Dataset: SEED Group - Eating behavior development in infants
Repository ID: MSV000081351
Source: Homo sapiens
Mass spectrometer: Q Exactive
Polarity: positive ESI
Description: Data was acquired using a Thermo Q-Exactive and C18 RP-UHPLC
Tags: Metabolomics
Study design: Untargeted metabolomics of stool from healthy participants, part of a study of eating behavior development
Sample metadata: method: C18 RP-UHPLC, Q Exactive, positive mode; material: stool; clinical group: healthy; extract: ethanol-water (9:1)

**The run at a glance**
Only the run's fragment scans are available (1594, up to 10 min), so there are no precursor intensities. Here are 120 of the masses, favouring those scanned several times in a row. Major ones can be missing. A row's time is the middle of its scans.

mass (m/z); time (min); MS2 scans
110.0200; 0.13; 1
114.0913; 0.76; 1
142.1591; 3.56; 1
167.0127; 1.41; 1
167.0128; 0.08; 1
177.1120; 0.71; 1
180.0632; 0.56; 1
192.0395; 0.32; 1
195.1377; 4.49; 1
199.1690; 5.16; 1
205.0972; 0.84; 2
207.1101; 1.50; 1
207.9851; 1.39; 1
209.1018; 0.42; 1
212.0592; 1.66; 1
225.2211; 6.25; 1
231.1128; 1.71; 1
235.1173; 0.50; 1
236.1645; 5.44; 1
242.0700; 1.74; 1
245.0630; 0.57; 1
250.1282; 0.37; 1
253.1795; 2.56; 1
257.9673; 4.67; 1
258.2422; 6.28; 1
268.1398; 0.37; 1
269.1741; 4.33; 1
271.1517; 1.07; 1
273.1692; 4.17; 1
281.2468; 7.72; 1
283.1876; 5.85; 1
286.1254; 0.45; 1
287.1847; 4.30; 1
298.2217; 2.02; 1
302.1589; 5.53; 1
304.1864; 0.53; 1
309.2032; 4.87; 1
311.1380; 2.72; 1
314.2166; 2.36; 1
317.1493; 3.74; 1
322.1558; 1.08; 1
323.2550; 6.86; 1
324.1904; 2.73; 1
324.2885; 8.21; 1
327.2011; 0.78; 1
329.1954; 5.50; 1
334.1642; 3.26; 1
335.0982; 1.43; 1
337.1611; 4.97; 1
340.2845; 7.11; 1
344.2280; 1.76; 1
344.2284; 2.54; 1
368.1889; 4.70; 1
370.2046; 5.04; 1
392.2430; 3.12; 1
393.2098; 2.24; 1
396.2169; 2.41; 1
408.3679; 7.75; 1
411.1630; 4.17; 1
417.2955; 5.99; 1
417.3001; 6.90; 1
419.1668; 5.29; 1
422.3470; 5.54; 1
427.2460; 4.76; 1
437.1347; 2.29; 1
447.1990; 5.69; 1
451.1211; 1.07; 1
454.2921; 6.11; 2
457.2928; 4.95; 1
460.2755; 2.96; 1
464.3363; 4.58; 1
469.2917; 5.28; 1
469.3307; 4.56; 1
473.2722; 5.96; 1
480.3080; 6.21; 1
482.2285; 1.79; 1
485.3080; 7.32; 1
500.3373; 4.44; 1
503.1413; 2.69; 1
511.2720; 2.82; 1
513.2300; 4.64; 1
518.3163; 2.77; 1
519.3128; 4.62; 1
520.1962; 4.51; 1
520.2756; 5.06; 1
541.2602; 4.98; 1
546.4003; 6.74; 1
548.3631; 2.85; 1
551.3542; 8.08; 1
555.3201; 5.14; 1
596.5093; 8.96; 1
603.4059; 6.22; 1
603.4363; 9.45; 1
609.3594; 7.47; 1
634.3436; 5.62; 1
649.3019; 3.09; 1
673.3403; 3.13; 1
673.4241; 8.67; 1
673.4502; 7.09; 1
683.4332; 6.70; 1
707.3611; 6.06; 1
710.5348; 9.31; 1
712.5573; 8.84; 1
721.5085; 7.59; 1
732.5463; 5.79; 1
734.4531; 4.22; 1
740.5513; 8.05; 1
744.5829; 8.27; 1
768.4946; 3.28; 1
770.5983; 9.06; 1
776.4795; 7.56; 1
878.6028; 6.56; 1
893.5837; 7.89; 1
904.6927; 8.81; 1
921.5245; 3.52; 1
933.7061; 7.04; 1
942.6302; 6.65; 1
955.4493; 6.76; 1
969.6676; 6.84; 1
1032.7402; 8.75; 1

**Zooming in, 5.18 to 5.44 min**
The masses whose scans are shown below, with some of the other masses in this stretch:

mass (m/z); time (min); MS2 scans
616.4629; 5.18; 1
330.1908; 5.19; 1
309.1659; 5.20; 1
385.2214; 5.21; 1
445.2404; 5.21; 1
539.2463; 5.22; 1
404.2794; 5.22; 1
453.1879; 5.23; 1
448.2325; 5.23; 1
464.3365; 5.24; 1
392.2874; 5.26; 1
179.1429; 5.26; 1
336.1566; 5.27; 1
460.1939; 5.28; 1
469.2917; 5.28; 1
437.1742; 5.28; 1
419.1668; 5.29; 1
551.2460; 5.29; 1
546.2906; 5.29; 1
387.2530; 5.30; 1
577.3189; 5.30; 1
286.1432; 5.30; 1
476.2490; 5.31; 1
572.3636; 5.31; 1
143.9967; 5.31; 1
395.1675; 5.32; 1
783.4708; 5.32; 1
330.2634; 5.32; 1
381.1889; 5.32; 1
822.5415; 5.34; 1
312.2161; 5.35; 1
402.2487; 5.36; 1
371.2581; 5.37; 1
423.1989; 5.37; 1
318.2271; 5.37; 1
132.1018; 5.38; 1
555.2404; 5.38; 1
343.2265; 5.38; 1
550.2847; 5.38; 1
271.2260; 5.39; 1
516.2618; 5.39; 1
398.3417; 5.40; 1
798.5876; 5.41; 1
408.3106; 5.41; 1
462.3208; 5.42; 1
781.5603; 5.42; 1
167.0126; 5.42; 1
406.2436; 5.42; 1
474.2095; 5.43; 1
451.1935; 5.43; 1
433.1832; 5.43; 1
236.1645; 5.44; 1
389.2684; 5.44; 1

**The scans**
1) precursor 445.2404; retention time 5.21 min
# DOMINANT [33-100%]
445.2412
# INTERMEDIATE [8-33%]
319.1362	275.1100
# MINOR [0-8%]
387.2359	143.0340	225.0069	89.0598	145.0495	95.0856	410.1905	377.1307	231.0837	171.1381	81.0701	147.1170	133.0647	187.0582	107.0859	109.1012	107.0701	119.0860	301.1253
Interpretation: C20H38NaO9+; most likely C20H38O9 as [M+Na]+. No structure assigned. Confidence 0.95.
Fragment ions:
- 81.0701 C6H9+
- 89.0598 C4H9O2+
- 95.0856 C7H11+
- 107.0701 C4H11O3+
- 107.0859 C8H11+
- 109.1012 C8H13+
- 119.0860 C9H11+
- 133.0647 C9H9O+
- 143.0340 C6H7O4+
- 145.0495 C6H9O4+
- 147.1170 C11H15+
- 171.1381 C10H19O2+
- 187.0582 C6H12NaO5+
- 231.0837 C8H16NaO6+
- 275.1100 C10H20NaO7+
- 301.1253 C12H22NaO7+
- 319.1362 C12H24NaO8+
- 445.2412 C20H38NaO9+ (precursor)
Ranked candidates for C20H38O9 [M+Na]+:
- CCCCCCCC(=O)OCCOCCOCCOCCOCCOCC(=O)O: 49%
- CCCCC(CC)C(=O)OCCOCCOCCOCCOCCOCC(=O)O: 22%
- other: 29%

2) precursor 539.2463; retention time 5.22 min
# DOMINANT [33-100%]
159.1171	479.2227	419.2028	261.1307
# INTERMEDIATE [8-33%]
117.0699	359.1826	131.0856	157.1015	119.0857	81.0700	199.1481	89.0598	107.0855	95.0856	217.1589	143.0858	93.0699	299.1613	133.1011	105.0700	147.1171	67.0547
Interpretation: Candidate ion formulas, none certain: C25H40NaO11+ 0.27. Precursor loses C6H12O6 to 359.1826. Low-mass fragments fit 159.1171 C12H15+, 157.1015 C12H13+, 147.1171 C11H15+, 143.0858 C11H11+, 131.0856 C10H11+, 119.0857 C9H11+, 117.0699 C9H9+, 107.0855 C8H11+, 105.0700 C8H9+, 95.0856 C7H11+, 93.0699 C7H9+, 89.0598 C4H9O2+, 81.0700 C6H9+, 67.0547 C5H7+. Possible markers: 89.0598 (polyethylene glycol unit).

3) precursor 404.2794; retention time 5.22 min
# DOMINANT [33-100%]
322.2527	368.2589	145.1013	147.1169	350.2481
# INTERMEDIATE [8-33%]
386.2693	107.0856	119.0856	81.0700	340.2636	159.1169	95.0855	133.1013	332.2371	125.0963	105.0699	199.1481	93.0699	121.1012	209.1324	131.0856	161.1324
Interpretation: C24H38NO4+; most likely C24H37NO4 as [M+H]+. No structure assigned. Confidence 0.95. Class: Steroids and steroid derivatives.
Fragment ions:
- 81.0700 C6H9+
- 93.0699 C7H9+
- 95.0855 C7H11+
- 105.0699 C8H9+
- 107.0856 C8H11+
- 119.0856 C9H11+
- 121.1012 C9H13+
- 125.0963 C8H13O+
- 131.0856 C10H11+
- 145.1013 C11H13+
- 147.1169 C11H15+
- 159.1169 C12H15+
- 161.1324 C12H17+
- 199.1481 C15H19+
- 209.1324 C16H17+
- 322.2527 C23H32N+
- 332.2371 C24H30N+
- 340.2636 C23H34NO+ loss of CH2O2 + H2O
- 350.2481 C24H32NO+ loss of 3 H2O
- 368.2589 C24H34NO2+ loss of 2 H2O
- 386.2693 C24H36NO3+ loss of H2O

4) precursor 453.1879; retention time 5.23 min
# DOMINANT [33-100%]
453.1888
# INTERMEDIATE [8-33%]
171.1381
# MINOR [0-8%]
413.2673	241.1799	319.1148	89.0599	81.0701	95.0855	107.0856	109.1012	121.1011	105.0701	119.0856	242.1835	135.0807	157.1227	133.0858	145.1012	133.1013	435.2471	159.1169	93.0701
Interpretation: C24H30NaO7+; most likely C24H30O7 as [M+Na]+. No structure assigned. This ion alone may not settle the call. Confidence 0.91.
Fragment ions:
- 81.0701 C6H9+
- 93.0701 C7H9+
- 95.0855 C7H11+
- 105.0701 C8H9+
- 107.0856 C8H11+
- 109.1012 C8H13+
- 119.0856 C9H11+
- 121.1011 C9H13+
- 135.0807 C9H11O+
- 145.1012 C11H13+
- 157.1227 C9H17O2+
- 159.1169 C12H15+
- 171.1381 C10H19O2+
- 241.1799 C14H25O3+
- 319.1148 C15H20NaO6+
- 453.1888 C24H30NaO7+ (precursor)

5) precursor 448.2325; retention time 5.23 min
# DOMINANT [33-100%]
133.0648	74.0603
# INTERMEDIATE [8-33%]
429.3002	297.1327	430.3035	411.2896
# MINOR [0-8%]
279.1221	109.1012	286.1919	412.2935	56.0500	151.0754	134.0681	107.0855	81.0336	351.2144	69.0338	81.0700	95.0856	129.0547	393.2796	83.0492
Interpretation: Comes out with scan 4, and together they fit one molecule, C24H30O7, as [M+Na]+ there and [M+NH4]+ here. The ion is then C24H34NO7+.
Fragment ions:
- 81.0336 C5H5O+
- 107.0855 C8H11+
- 109.1012 C8H13+
- 133.0648 C9H9O+
- 151.0754 C9H11O2+
- 279.1221 C15H19O5+
- 297.1327 C15H21O6+

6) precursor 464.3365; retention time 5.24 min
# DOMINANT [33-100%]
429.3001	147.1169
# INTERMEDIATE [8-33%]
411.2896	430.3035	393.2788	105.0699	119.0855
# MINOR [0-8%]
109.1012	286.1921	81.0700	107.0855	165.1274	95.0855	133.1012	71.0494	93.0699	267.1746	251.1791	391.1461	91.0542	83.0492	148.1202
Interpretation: C27H46NO5+; most likely C27H42O5 as [M+NH4]+. No structure assigned. Confidence 0.79.
Fragment ions:
- 71.0494 C4H7O+
- 81.0700 C6H9+
- 95.0855 C7H11+
- 105.0699 C8H9+
- 107.0855 C8H11+
- 109.1012 C8H13+
- 119.0855 C9H11+
- 147.1169 C11H15+
- 165.1274 C11H17O+
- 393.2788 C27H37O2+
- 411.2896 C27H39O3+ loss of 2 H2O + NH3
- 429.3001 C27H41O4+ loss of H2O + NH3

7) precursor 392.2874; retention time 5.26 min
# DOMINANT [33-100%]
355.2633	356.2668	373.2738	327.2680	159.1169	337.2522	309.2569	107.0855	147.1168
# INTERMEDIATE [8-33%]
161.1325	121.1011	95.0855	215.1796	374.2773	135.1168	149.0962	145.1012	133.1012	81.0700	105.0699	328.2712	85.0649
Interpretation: Likely 12-Ketolithocholic acid, CC(CCC(=O)O)C1CCC2C3CCC4CC(O)CCC4(C)C3CC(=O)C12C or a close isomer (C24H38O4, [M+H]+). Confidence 0.78. Class: Steroids and steroid derivatives. What was isolated is the M+1 isotope of that ion.

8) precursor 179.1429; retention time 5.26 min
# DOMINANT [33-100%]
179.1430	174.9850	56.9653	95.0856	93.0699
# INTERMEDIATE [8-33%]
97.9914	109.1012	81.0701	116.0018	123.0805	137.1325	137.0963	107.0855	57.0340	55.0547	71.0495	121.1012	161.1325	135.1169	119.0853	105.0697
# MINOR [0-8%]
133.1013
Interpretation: Ion formula C12H19O+; adduct and structure open. Confidence 1.00.
Fragment ions:
- 55.0547 C4H7+
- 57.0340 C3H5O+
- 71.0495 C4H7O+
- 81.0701 C6H9+ loss of C6H10O
- 93.0699 C7H9+ loss of C5H10O
- 95.0856 C7H11+ loss of C5H8O
- 105.0697 C8H9+ loss of C4H10O
- 107.0855 C8H11+ loss of C4H8O
- 109.1012 C8H13+ loss of C4H6O
- 119.0853 C9H11+ loss of C3H8O
- 121.1012 C9H13+ loss of C3H6O
- 123.0805 C8H11O+ loss of C4H8
- 135.1169 C10H15+ loss of C2H4O
- 137.0963 C9H13O+ loss of C3H6
- 137.1325 C10H17+ loss of C2H2O
- 161.1325 C12H17+ loss of H2O
- 179.1430 C12H19O+ (precursor)

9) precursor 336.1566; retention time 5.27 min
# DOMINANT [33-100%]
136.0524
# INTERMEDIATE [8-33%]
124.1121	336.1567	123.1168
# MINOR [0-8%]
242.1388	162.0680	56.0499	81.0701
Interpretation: Ion formula probably C15H27ClNO5+. Confidence 0.50.
Fragment ions:
- 123.1168 C9H15+
- 124.1121 C8H14N+
- 136.0524 C5H11ClNO+
- 242.1388 C12H20NO4+ loss of C3H7ClO
- 336.1567 C15H27ClNO5+ (precursor)
Ranked candidates for C15H26ClNO5 [M+H]+:
- CC1(C)CC(OC(=O)CCC(=O)O)CC(C)(C)N1OCCCl (in silico): 15%
- other: 85%

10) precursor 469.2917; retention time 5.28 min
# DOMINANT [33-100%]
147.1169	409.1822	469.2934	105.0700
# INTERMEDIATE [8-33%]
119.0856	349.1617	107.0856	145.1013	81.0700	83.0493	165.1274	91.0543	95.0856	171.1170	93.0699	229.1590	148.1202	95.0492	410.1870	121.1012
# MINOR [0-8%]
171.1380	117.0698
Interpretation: Comes out with scan 6, and the two masses fit one molecule, C27H42O5, as [M+NH4]+ there and [M+Na]+ here. Without that clue: Low-mass fragments fit 171.1170 C13H15+, 147.1169 C11H15+, 145.1013 C11H13+, 121.1012 C9H13+, 119.0856 C9H11+, 117.0698 C9H9+, 107.0856 C8H11+, 105.0700 C8H9+, 95.0856 C7H11+, 95.0492 C6H7O+, 93.0699 C7H9+, 91.0543 C7H7+, 83.0493 C5H7O+, 81.0700 C6H9+.

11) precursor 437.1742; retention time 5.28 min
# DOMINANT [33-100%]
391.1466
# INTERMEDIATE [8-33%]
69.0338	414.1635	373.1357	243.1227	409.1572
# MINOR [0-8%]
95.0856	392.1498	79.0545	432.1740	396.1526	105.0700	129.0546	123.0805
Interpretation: Candidate ion formulas, none certain: C21H29N2O6S+ 0.18. Low-mass fragments fit 95.0856 C7H11+, 79.0545 C6H7+, 69.0338 C4H5O+.

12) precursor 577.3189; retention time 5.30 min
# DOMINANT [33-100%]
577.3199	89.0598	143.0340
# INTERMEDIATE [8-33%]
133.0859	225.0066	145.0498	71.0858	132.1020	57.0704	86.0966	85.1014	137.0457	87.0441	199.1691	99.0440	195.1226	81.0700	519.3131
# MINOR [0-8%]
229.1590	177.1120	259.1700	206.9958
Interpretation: Low-mass fragments fit 132.1020 C6H14NO2+, 89.0598 C4H9O2+, 87.0441 C4H7O2+, 86.0966 C5H12N+, 85.1014 C6H13+, 81.0700 C6H9+, 71.0858 C5H11+, 57.0704 C4H9+. Possible markers: 89.0598 (polyethylene glycol unit), 86.0966 (leucine or isoleucine immonium).

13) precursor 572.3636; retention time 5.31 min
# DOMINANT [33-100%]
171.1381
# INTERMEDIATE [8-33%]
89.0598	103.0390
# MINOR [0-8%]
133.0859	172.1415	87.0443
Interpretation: [M+NH4]+ of C26H50O12; best candidate, uncertain: CCCCCCCC(=O)OCCOCCOCCOCCOCCOCCOCCOCCOCC(=O)O. Confidence 0.66.
Fragment ions:
- 87.0443 C4H7O2+
- 89.0598 C4H9O2+
- 103.0390 C4H7O3+
- 171.1381 C10H19O2+
Ranked candidates for C26H50O12 [M+NH4]+:
- CCCCCCCC(=O)OCCOCCOCCOCCOCCOCCOCCOCCOCC(=O)O: 66%
- CCCCC(CC)C(=O)OCCOCCOCCOCCOCCOCCOCCOCCOCC(=O)O: 4%
- other: 30%

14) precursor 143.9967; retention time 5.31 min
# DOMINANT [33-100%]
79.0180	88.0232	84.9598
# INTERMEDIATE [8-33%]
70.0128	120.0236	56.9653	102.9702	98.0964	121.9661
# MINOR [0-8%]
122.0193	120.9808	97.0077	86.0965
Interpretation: Low-mass fragments fit 79.0180 C5H3O+.

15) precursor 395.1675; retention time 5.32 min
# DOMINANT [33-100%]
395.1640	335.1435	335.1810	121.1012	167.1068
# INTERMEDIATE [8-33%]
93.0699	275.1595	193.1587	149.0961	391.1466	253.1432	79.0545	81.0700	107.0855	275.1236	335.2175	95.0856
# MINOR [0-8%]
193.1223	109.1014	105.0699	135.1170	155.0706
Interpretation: Low-mass fragments fit 155.0706 C8H11O3+, 149.0961 C10H13O+, 135.1170 C10H15+, 121.1012 C9H13+, 109.1014 C8H13+, 107.0855 C8H11+, 105.0699 C8H9+, 95.0856 C7H11+, 93.0699 C7H9+, 81.0700 C6H9+, 79.0545 C6H7+.

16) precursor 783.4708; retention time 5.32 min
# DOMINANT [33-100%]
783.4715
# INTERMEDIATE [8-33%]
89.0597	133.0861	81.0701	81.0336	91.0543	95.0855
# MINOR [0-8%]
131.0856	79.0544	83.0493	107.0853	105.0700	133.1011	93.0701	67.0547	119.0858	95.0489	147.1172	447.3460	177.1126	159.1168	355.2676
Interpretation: [M+Na]+ of C36H72O16; best candidate, uncertain: CCCCCCCC(=O)OCCOCCOCCOCCOCCOCCOCCOCCOCCOCCOCCOCCOCCOCCO. This ion alone may not settle the call. Confidence 0.59.
Fragment ions:
- 67.0547 C5H7+
- 79.0544 C6H7+
- 81.0336 C5H5O+
- 81.0701 C6H9+
- 83.0493 C5H7O+
- 89.0597 C4H9O2+
- 91.0543 C7H7+
- 93.0701 C7H9+
- 95.0489 C6H7O+
- 95.0855 C7H11+
- 105.0700 C8H9+
- 107.0853 C8H11+
- 119.0858 C9H11+
- 131.0856 C10H11+
- 147.1172 C11H15+
- 159.1168 C12H15+
- 177.1126 C8H17O4+
- 783.4715 C36H72NaO16+ (precursor)

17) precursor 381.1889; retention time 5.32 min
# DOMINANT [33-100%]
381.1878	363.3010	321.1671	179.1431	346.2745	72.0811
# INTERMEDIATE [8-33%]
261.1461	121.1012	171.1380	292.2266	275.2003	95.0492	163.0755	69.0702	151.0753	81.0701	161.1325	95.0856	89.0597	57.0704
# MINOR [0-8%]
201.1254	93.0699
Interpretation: C18H30NaO7+; most likely C18H30O7 as [M+Na]+. No structure assigned. This scan alone may not settle the call. Confidence 0.93.
Fragment ions:
- 57.0704 C4H9+
- 69.0702 C5H9+
- 81.0701 C6H9+
- 89.0597 C4H9O2+
- 93.0699 C7H9+
- 95.0492 C6H7O+
- 95.0856 C7H11+
- 121.1012 C9H13+
- 151.0753 C9H11O2+
- 161.1325 C12H17+
- 163.0755 C10H11O2+
- 171.1380 C10H19O2+
- 179.1431 C12H19O+
- 201.1254 C12H18NaO+
- 261.1461 C14H22NaO3+
- 321.1671 C16H26NaO5+ loss of C2H4O2
- 381.1878 C18H30NaO7+ (precursor)

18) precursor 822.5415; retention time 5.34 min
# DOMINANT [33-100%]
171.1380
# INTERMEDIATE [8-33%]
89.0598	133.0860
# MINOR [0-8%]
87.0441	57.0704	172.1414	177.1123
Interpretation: [M+NH4]+ of C38H76O17, probably CCCCCCCC(=O)OCCOCCOCCOCCOCCOCCOCCOCCOCCOCCOCCOCCOCCOCCOCCO. Confidence 0.73. Class: Fatty Acyls.
Fragment ions:
- 57.0704 C4H9+
- 87.0441 C4H7O2+
- 89.0598 C4H9O2+
- 171.1380 C10H19O2+
Ranked candidates for C38H76O17 [M+NH4]+:
- CCCCCCCC(=O)OCCOCCOCCOCCOCCOCCOCCOCCOCCOCCOCCOCCOCCOCCOCCO: 73%
- CCCCC(CC)C(=O)OCCOCCOCCOCCOCCOCCOCCOCCOCCOCCOCCOCCOCCOCCOCCO: 4%
- other: 23%

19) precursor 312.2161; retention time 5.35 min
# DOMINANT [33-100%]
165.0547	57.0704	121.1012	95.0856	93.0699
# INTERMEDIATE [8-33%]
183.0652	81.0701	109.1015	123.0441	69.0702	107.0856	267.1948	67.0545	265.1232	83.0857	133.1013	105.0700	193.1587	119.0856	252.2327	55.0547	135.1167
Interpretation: Ion formula probably C15H31NNaO4+. This ion alone may not settle the call. Confidence 0.63.
Fragment ions:
- 55.0547 C4H7+
- 57.0704 C4H9+
- 67.0545 C5H7+
- 69.0702 C5H9+
- 81.0701 C6H9+
- 83.0857 C6H11+
- 93.0699 C7H9+
- 95.0856 C7H11+
- 105.0700 C8H9+
- 107.0856 C8H11+
- 109.1015 C8H13+
- 119.0856 C9H11+
- 121.1012 C9H13+
- 123.0441 C7H7O2+
- 135.1167 C10H15+
- 193.1587 C13H21O+

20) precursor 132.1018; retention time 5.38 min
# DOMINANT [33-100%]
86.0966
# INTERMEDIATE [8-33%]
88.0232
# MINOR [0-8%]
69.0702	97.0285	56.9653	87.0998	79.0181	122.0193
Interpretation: Tentatively Leucine, CC(C)CC(N)C(=O)O or a related isomer (C6H13NO2, [M+H]+). Confidence 0.50. Class: Carboxylic acids and derivatives.
Fragment ions:
- 69.0702 C5H9+ loss of CH5NO2
- 86.0966 C5H12N+ loss of CH2O2

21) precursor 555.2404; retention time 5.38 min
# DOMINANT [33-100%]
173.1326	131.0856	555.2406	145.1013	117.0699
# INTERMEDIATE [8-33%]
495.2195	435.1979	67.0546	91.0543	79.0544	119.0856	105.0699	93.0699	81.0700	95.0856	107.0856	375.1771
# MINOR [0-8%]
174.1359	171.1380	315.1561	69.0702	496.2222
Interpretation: C25H40NaO12+; most likely C25H40O12 as [M+Na]+. No structure assigned. This ion alone may not settle the call. Confidence 0.73.
Fragment ions:
- 67.0546 C5H7+
- 69.0702 C5H9+
- 79.0544 C6H7+
- 81.0700 C6H9+
- 91.0543 C7H7+
- 93.0699 C7H9+
- 95.0856 C7H11+
- 105.0699 C8H9+
- 107.0856 C8H11+
- 117.0699 C9H9+
- 119.0856 C9H11+
- 131.0856 C10H11+
- 145.1013 C11H13+
- 171.1380 C10H19O2+
- 173.1326 C13H17+
- 315.1561 C17H24NaO4+
- 375.1771 C19H28NaO6+
- 435.1979 C21H32NaO8+
- 495.2195 C23H36NaO10+ loss of C2H4O2
- 555.2406 C25H40NaO12+ (precursor)

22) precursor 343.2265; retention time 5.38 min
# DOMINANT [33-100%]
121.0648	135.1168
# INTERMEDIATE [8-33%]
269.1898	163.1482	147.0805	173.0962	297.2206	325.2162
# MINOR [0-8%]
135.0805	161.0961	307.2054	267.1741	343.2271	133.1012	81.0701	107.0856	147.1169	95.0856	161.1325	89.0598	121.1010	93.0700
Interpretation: C22H31O3+; most likely C22H30O3 as [M+H]+. No structure assigned. Confidence 0.98. Class: Steroids and steroid derivatives.
Fragment ions:
- 81.0701 C6H9+
- 107.0856 C8H11+
- 121.0648 C8H9O+
- 135.0805 C9H11O+
- 135.1168 C10H15+
- 147.0805 C10H11O+
- 147.1169 C11H15+
- 161.0961 C11H13O+
- 163.1482 C12H19+
- 173.0962 C12H13O+
- 267.1741 C19H23O+ loss of C3H8O2
- 269.1898 C19H25O+ loss of C3H6O2
- 297.2206 C21H29O+ loss of CH2O2
- 307.2054 C22H27O+ loss of 2 H2O
- 325.2162 C22H29O2+ loss of H2O
- 343.2271 C22H31O3+ (precursor)
Ranked candidates for C22H30O3 [M+H]+:
- 3-oxo-23,24-bisnorchola-1,4-dien-22-oate, CC(C(=O)O)C1CCC2C3CCC4=CC(=O)C=CC4(C)C3CCC12C: 34%
- other: 66%

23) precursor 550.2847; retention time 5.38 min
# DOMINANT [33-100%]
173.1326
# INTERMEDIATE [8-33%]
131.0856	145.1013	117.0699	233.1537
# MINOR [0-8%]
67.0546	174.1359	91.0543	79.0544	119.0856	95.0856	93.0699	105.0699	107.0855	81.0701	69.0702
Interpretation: Elutes with scan 21, and together they fit one molecule, C25H40O12, as [M+Na]+ there and [M+NH4]+ here. The ion is then C25H44NO12+.
Fragment ions:
- 67.0546 C5H7+
- 79.0544 C6H7+
- 81.0701 C6H9+
- 91.0543 C7H7+
- 93.0699 C7H9+
- 95.0856 C7H11+
- 105.0699 C8H9+
- 107.0855 C8H11+
- 117.0699 C9H9+
- 119.0856 C9H11+
- 131.0856 C10H11+
- 145.1013 C11H13+
- 173.1326 C13H17+
- 233.1537 C15H21O2+

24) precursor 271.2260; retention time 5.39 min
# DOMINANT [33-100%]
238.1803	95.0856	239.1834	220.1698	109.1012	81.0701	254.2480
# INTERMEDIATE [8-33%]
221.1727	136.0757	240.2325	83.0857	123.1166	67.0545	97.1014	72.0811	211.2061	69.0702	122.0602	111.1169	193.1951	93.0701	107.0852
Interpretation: Ion formula probably C16H31O3+.

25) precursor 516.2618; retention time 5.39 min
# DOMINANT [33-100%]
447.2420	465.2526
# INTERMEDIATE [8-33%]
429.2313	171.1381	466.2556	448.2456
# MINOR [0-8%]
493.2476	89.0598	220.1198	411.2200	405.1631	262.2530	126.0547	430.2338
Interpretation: Candidate ion formulas, none certain: C25H42NO8S+ 0.49. Low-mass fragments fit 171.1381 C10H19O2+, 89.0598 C4H9O2+.

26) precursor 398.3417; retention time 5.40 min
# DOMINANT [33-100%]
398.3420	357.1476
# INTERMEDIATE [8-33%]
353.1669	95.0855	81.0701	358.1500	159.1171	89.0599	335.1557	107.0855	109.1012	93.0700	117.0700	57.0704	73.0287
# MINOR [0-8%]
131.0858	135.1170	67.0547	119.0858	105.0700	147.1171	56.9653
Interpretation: Ion formula probably C27H44NO+. This scan alone may not settle the call.

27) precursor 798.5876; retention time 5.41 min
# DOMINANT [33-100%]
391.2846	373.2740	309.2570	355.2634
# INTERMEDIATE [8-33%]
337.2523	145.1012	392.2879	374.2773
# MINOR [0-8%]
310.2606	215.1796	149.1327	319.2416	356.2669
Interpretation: Likely 12-Ketolithocholic acid, CC(CCC(=O)O)C1CCC2C3CCC4CC(O)CCC4(C)C3CC(=O)C12C or a close isomer (C24H38O4, [2M+NH4]+). Confidence 0.77. Class: Steroids and steroid derivatives. This ion alone may not settle the call.
Fragment ions:
- 145.1012 C11H13+
- 149.1327 C11H17+
- 215.1796 C16H23+
- 309.2570 C23H33+
- 319.2416 C24H31+
- 337.2523 C24H33O+
- 355.2634 C24H35O2+
- 373.2740 C24H37O3+
- 391.2846 C24H39O4+

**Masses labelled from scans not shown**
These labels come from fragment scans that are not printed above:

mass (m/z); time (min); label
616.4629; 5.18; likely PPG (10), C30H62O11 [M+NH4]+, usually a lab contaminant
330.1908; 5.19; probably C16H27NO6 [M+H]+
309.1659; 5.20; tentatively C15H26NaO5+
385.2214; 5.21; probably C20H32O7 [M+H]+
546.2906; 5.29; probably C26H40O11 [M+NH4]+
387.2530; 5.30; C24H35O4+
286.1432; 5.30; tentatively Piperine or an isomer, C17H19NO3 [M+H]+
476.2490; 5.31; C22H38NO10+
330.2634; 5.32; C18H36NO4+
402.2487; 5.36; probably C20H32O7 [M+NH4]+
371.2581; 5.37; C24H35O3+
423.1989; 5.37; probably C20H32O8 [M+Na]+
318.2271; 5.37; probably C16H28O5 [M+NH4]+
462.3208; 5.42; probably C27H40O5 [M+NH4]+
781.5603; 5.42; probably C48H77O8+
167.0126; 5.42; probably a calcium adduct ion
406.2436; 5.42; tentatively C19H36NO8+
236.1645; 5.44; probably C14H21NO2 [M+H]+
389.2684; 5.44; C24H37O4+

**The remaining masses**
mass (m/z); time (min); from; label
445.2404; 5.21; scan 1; probably C20H38O9 [M+Na]+
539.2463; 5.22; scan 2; unknown
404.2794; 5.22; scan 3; probably C24H37NO4 [M+H]+
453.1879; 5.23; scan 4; probably C24H30O7 [M+Na]+
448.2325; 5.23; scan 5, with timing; probably [M+NH4]+ of the molecule that gives 453.1879 (C24H30O7)
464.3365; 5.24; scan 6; probably C27H42O5 [M+NH4]+
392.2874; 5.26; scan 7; perhaps an isotope peak of C24H39O4+
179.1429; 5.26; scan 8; C12H19O+
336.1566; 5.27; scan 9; tentatively C15H27ClNO5+
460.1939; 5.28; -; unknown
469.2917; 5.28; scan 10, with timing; probably [M+Na]+ of the molecule that gives 464.3365 (C27H42O5)
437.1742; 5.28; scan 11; unknown
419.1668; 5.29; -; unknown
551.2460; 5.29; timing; probably [M+Na]+ of the molecule that gives 546.2906 (C26H40O11)
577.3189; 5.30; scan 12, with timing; probably [M+Na]+ of the molecule that gives 572.3636 (tentatively CCCCCCCC(=O)OCCOCCOCCOCCOCCOCCOCCOCCOCC(=O)O), usually a lab contaminant
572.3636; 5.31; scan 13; tentatively CCCCCCCC(=O)OCCOCCOCCOCCOCCOCCOCCOCCOCC(=O)O, C26H50O12 [M+NH4]+, usually a lab contaminant
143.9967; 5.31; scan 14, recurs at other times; unknown (perhaps background, or a peak's tail)
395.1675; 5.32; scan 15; unknown
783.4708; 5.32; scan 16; tentatively CCCCCCCC(=O)OCCOCCOCCOCCOCCOCCOCCOCCOCCOCCOCCOCCOCCOCCO, C36H72O16 [M+Na]+, usually a lab contaminant
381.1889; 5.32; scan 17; probably C18H30O7 [M+Na]+
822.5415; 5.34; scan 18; likely CCCCCCCC(=O)OCCOCCOCCOCCOCCOCCOCCOCCOCCOCCOCCOCCOCCOCCOCCO, C38H76O17 [M+NH4]+, usually a lab contaminant
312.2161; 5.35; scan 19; tentatively C15H31NNaO4+
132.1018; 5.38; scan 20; tentatively Leucine or an isomer, C6H13NO2 [M+H]+
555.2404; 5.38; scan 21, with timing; probably [M+Na]+ of the molecule that gives 550.2847 (C25H40O12)
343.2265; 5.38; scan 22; probably C22H30O3 [M+H]+
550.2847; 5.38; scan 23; probably C25H40O12 [M+NH4]+
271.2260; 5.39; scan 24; tentatively C16H31O3+
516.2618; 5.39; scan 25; unknown
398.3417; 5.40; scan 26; tentatively C27H44NO+
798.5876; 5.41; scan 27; likely 12-Ketolithocholic acid or an isomer, C24H38O4 [2M+NH4]+
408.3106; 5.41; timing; probably [M+NH4]+ of the molecule that gives 798.5876 (likely 12-Ketolithocholic acid or an isomer)
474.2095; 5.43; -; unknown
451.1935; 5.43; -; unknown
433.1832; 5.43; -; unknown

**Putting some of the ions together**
- At 5.23 min, 2 masses probably come from one molecule, C24H30O7: 453.1879 [M+Na]+ and 448.2325 [M+NH4]+.
- At 5.24 min, 2 masses probably come from one molecule, C27H42O5: 464.3365 [M+NH4]+ and 469.2917 [M+Na]+.
- At 5.29 min, 2 masses probably come from one molecule, C26H40O11: 546.2906 [M+NH4]+ and 551.2460 [M+Na]+.
- At 5.31 min, 2 masses probably come from one molecule, tentatively CCCCCCCC(=O)OCCOCCOCCOCCOCCOCCOCCOCCOCC(=O)O (C26H50O12), usually a lab contaminant: 572.3636 [M+NH4]+ and 577.3189 [M+Na]+.
- At 5.38 min, 2 masses probably come from one molecule, C25H40O12: 550.2847 [M+NH4]+ and 555.2404 [M+Na]+.
- At 5.41 min, 2 masses probably come from one molecule, likely 12-Ketolithocholic acid or an isomer (C24H38O4): 798.5876 [2M+NH4]+ and 408.3106 [M+NH4]+.